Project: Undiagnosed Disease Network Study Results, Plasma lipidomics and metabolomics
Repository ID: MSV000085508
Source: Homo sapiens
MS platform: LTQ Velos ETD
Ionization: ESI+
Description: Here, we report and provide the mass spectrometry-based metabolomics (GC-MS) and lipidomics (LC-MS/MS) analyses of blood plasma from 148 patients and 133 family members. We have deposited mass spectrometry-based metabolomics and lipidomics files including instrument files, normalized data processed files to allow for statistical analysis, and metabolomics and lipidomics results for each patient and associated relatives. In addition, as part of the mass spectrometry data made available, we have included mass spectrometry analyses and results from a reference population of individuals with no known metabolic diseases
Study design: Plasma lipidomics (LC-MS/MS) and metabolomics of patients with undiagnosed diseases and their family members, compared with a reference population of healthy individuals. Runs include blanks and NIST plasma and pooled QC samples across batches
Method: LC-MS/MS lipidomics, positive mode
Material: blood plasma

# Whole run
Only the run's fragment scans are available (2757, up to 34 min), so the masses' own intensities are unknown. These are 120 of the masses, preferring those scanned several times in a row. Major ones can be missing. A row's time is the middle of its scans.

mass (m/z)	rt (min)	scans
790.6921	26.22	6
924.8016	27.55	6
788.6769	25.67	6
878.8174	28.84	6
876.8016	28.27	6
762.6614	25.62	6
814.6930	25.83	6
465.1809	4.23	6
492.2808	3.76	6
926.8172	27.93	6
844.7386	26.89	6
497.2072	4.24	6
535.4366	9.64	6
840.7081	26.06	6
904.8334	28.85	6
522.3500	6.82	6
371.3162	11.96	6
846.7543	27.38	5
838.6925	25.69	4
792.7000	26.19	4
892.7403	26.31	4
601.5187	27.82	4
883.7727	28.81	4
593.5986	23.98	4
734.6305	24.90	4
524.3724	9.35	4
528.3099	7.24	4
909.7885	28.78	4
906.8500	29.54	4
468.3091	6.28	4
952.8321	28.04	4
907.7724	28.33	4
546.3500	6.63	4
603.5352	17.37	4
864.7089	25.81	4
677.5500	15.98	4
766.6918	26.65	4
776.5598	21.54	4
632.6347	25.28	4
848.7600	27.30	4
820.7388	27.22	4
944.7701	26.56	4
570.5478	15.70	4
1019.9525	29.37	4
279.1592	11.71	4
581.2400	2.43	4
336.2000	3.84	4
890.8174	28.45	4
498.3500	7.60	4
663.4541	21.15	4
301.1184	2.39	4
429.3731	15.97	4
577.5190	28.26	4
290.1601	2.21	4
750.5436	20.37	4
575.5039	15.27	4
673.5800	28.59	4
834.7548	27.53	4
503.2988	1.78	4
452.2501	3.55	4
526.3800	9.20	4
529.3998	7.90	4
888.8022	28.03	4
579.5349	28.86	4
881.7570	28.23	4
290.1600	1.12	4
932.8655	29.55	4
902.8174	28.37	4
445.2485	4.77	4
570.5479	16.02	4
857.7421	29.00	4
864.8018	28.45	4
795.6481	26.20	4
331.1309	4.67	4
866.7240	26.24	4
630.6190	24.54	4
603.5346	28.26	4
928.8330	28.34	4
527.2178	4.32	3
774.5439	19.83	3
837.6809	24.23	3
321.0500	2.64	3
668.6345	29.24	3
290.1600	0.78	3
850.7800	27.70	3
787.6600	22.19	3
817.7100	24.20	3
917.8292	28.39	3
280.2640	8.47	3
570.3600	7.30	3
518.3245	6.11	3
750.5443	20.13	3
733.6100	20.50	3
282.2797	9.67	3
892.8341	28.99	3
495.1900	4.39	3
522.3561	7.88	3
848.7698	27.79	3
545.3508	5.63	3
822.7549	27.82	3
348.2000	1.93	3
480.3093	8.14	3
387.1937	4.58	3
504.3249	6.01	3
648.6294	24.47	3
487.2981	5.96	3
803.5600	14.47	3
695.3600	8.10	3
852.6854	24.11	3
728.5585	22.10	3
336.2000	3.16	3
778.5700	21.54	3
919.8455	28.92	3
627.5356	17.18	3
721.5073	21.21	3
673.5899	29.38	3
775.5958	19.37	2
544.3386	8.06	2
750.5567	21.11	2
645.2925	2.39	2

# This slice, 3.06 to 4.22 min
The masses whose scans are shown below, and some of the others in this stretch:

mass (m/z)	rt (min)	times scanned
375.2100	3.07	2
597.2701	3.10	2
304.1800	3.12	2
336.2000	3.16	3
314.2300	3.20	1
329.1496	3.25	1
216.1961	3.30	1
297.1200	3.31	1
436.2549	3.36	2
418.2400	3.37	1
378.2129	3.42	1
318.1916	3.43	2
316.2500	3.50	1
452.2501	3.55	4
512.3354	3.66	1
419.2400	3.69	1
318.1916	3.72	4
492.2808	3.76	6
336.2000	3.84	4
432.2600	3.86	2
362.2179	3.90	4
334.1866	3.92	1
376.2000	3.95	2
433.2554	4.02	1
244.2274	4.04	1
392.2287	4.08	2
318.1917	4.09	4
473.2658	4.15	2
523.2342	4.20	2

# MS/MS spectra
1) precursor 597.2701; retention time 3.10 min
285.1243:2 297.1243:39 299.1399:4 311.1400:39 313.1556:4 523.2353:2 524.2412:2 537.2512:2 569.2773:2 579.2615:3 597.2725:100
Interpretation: Likely formula C34H36N4O6 ([M+H]+, ion C34H37N4O6+). Class: Tetrapyrroles and derivatives.
Annotated peaks:
  597.2725 = C34H37N4O6+ precursor
  579.2615 = C34H35N4O5+
  569.2773 = C33H37N4O5+
  537.2512 = C32H33N4O4+
  523.2353 = C31H31N4O4+
  313.1556 = C18H21N2O3+
  311.1400 = C18H19N2O3+
  299.1399 = C17H19N2O3+
  297.1243 = C17H17N2O3+
  285.1243 = C16H17N2O3+
Chance of each structure for C34H36N4O6 [M+H]+:
  C=CC1=C(C)C(C=c2[nH]c(=Cc3[nH]c(C=C4NC(=O)C(C)=C4C=C)c(C)c3CCC(=O)O)c(CCC(=O)OC)c2C)=NC1=O (in silico): 5%
  C=CC1=C(C)C(C=c2[nH]c(=Cc3[nH]c(C=C4NC(=O)C(C)=C4C=C)c(C)c3CCC(=O)OC)c(CCC(=O)O)c2C)=NC1=O (in silico): 5%
  none of these: 90%

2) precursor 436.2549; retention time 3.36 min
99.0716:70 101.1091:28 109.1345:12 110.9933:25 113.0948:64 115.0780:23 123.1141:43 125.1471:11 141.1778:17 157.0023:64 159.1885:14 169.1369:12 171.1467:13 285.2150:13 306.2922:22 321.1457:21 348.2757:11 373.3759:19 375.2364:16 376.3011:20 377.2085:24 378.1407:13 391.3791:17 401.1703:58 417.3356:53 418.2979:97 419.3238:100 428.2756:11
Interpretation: Tentative composition C20H38NO9+. A better scan would help confirm this. Some main peaks are unassigned, so the spectrum may be mixed.

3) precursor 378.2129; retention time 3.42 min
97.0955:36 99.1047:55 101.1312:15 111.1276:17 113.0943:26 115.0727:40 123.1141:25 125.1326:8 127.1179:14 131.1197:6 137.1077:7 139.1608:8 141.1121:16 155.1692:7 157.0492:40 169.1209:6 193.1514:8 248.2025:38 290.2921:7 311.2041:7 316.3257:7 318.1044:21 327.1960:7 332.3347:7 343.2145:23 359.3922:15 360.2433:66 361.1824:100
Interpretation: Tentative composition C17H32NO8+. A better scan would help confirm this. Some main peaks are unassigned, so the spectrum may be mixed.

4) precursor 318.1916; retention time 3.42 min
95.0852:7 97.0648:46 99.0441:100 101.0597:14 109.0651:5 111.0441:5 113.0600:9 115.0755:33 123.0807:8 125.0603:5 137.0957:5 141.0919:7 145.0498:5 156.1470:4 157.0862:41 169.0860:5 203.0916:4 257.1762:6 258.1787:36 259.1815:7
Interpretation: Likely formula C15H24O6 ([M+NH4]+, ion C15H28NO6+).
Annotated peaks:
  257.1762 = C14H25O4+
  203.0916 = C9H15O5+
  169.0860 = C9H13O3+
  157.0862 = C8H13O3+
  145.0498 = C6H9O4+
  141.0919 = C8H13O2+
  137.0957 = C9H13O+
  125.0603 = C7H9O2+
  123.0807 = C8H11O+
  115.0755 = C6H11O2+
  113.0600 = C6H9O2+
  111.0441 = C6H7O2+
  109.0651 = C7H9O+
  101.0597 = C5H9O2+
  99.0441 = C5H7O2+
  97.0648 = C6H9O+
  95.0852 = C7H11+

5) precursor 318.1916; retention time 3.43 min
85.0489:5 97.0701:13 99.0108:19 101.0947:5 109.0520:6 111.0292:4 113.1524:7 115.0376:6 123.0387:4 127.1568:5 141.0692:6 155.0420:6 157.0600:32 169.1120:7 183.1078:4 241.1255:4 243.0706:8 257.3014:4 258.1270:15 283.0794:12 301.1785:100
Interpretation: Ion formula C15H28NO6+; adduct and structure open. A better scan would help confirm this. Some main peaks are unassigned, so the spectrum may be mixed.

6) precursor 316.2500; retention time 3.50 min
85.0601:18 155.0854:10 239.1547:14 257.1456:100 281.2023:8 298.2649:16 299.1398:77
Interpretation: Tentative composition C17H34NO4+. A better scan would help confirm this. Some main peaks are unassigned, so the spectrum may be mixed.

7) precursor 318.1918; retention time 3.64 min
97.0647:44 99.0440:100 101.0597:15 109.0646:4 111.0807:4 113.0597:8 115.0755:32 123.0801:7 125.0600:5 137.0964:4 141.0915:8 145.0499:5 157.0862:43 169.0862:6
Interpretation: Likely formula C15H24O6 ([M+NH4]+, ion C15H28NO6+).
Annotated peaks:
  169.0862 = C9H13O3+
  157.0862 = C8H13O3+
  145.0499 = C6H9O4+
  141.0915 = C8H13O2+
  137.0964 = C9H13O+
  125.0600 = C7H9O2+
  123.0801 = C8H11O+
  115.0755 = C6H11O2+
  113.0597 = C6H9O2+
  111.0807 = C7H11O+
  109.0646 = C7H9O+
  101.0597 = C5H9O2+
  99.0440 = C5H7O2+
  97.0647 = C6H9O+

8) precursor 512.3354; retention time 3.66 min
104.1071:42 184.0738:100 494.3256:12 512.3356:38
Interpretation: Tentatively the lipid LPC 16:0;O (C24H50NO8P, [M+H]+).
Annotated peaks:
  512.3356 = C24H51NO8P+ precursor
  494.3256 = C24H49NO7P+
  184.0738 = C5H15NO4P+
  104.1071 = C5H14NO+

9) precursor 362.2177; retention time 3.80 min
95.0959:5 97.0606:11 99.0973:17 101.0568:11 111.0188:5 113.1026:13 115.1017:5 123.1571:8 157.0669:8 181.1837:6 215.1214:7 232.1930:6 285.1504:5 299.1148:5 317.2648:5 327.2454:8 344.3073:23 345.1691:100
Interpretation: Ion formula C17H32NO7+; adduct and structure open. A better scan would help confirm this. Some main peaks are unassigned, so the spectrum may be mixed.

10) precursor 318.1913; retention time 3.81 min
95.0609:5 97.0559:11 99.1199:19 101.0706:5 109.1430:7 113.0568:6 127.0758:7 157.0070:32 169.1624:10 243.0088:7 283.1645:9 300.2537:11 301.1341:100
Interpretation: Ion formula C15H28NO6+; adduct and structure open. A better scan would help confirm this. Some main peaks are unassigned, so the spectrum may be mixed.

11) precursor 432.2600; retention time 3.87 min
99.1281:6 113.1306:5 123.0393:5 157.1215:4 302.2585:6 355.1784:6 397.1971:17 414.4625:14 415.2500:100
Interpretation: Tentative composition C21H38NO8+. A better scan would help confirm this. Some main peaks are unassigned, so the spectrum may be mixed.

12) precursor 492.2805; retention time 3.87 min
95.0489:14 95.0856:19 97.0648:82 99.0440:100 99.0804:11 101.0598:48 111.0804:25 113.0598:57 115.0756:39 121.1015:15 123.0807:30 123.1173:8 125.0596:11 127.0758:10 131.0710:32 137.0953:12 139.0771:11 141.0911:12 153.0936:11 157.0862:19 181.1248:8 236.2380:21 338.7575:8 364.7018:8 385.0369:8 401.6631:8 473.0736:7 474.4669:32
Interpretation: Ion formula C23H42NO10+; adduct and structure open.
Annotated peaks:
  236.2380 = C16H30N+
  157.0862 = C8H13O3+
  141.0911 = C8H13O2+
  131.0710 = C6H11O3+
  127.0758 = C7H11O2+
  125.0596 = C7H9O2+
  123.1173 = C9H15+
  123.0807 = C8H11O+
  121.1015 = C9H13+
  115.0756 = C6H11O2+
  113.0598 = C6H9O2+
  111.0804 = C7H11O+
  101.0598 = C5H9O2+
  99.0804 = C6H11O+
  99.0440 = C5H7O2+
  97.0648 = C6H9O+
  95.0856 = C7H11+
  95.0489 = C6H7O+

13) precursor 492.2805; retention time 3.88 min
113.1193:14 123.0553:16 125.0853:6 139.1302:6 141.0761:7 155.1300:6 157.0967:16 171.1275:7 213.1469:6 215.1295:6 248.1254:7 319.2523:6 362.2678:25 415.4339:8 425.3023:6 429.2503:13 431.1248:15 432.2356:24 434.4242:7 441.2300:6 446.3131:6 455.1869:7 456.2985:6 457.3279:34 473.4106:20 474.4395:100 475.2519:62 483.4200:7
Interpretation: Ion formula C23H42NO10+; adduct and structure open. A better scan would help confirm this.

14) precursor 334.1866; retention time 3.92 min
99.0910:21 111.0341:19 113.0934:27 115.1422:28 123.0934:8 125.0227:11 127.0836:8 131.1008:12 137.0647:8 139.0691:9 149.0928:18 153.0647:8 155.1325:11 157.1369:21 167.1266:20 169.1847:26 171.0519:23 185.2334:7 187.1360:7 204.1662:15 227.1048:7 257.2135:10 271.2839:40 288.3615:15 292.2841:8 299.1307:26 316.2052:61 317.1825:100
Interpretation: Ion formula C15H28NO7+; adduct and structure open. A better scan would help confirm this. Some main peaks are unassigned, so the spectrum may be mixed.

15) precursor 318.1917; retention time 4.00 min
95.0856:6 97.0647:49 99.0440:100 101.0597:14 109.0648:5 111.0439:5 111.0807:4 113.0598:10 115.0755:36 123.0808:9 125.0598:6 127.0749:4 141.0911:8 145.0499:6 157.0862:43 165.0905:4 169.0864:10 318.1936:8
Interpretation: Ion formula C15H28NO6+; adduct and structure open.
Annotated peaks:
  318.1936 = C15H28NO6+ precursor
  169.0864 = C9H13O3+
  165.0905 = C10H13O2+
  157.0862 = C8H13O3+
  145.0499 = C6H9O4+
  141.0911 = C8H13O2+
  127.0749 = C7H11O2+
  125.0598 = C7H9O2+
  123.0808 = C8H11O+
  115.0755 = C6H11O2+
  113.0598 = C6H9O2+
  111.0807 = C7H11O+
  111.0439 = C6H7O2+
  109.0648 = C7H9O+
  101.0597 = C5H9O2+
  99.0440 = C5H7O2+
  97.0647 = C6H9O+
  95.0856 = C7H11+

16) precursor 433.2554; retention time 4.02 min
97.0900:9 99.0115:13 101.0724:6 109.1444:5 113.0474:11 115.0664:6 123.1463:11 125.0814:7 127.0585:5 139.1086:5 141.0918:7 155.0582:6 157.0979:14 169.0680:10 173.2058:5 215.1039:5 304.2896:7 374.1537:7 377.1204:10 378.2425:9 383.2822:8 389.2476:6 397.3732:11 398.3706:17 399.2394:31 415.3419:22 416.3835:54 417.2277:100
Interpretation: Tentative composition C20H37N2O8+. This ion alone may not settle the call. Some main peaks are unassigned, so the spectrum may be mixed.

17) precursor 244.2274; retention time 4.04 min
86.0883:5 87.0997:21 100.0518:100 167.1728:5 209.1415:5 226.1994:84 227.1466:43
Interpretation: Tentative composition C14H30NO2+. Some main peaks are unassigned, so the spectrum may be mixed.

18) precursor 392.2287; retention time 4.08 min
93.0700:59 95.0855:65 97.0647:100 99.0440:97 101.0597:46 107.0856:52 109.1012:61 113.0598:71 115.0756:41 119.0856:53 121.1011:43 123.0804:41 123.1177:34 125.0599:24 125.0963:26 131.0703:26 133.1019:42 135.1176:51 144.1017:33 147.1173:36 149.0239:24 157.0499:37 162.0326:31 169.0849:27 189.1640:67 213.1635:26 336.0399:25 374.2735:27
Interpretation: Tentative composition C18H34NO8+.
Annotated peaks:
  213.1635 = C16H21+
  189.1640 = C14H21+
  157.0499 = C7H9O4+
  149.0239 = C8H5O3+
  147.1173 = C11H15+
  135.1176 = C10H15+
  133.1019 = C10H13+
  131.0703 = C6H11O3+
  125.0963 = C8H13O+
  125.0599 = C7H9O2+
  123.1177 = C9H15+
  123.0804 = C8H11O+
  121.1011 = C9H13+
  119.0856 = C9H11+
  115.0756 = C6H11O2+
  113.0598 = C6H9O2+
  109.1012 = C8H13+
  107.0856 = C8H11+
  101.0597 = C5H9O2+
  99.0440 = C5H7O2+
  97.0647 = C6H9O+
  95.0855 = C7H11+
  93.0700 = C7H9+

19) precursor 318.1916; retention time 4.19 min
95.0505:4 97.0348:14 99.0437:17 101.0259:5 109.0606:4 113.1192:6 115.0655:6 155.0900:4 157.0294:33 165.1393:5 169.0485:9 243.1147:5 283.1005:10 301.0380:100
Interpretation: Ion formula C15H28NO6+; adduct and structure open. A better scan would help confirm this. Some main peaks are unassigned, so the spectrum may be mixed.

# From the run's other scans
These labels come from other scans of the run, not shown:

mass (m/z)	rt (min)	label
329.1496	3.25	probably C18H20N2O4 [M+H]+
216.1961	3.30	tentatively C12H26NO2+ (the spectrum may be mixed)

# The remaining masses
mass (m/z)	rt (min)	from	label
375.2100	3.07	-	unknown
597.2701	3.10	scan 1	probably C34H36N4O6 [M+H]+
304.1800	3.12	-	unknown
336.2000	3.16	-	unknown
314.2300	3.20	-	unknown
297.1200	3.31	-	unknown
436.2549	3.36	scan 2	tentatively C20H38NO9+ (the spectrum may be mixed)
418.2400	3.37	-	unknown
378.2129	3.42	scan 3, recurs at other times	tentatively C17H32NO8+ (the spectrum may be mixed) (perhaps background, or a peak's tail)
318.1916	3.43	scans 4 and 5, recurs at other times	probably C15H24O6 [M+NH4]+ (perhaps background, or a peak's tail)
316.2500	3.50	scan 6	tentatively C17H34NO4+ (the spectrum may be mixed)
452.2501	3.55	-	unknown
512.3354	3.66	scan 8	tentatively LPC 16:0;O, C24H50NO8P [M+H]+
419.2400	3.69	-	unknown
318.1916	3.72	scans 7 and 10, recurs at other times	probably C15H24O6 [M+NH4]+ (perhaps background, or a peak's tail)
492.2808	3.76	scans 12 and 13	C23H42NO10+
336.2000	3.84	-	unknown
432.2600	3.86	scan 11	tentatively C21H38NO8+ (the spectrum may be mixed)
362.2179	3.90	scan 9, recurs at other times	probably C17H32NO7+ (the spectrum may be mixed) (perhaps background, or a peak's tail)
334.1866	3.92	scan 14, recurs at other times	probably C15H28NO7+ (the spectrum may be mixed) (perhaps background, or a peak's tail)
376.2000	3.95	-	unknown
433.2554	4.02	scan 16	tentatively C20H37N2O8+ (the spectrum may be mixed)
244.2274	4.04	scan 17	tentatively C14H30NO2+ (the spectrum may be mixed)
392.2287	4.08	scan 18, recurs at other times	tentatively C18H34NO8+ (perhaps background, or a peak's tail)
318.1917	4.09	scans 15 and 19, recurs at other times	C15H28NO6+ (perhaps background, or a peak's tail)
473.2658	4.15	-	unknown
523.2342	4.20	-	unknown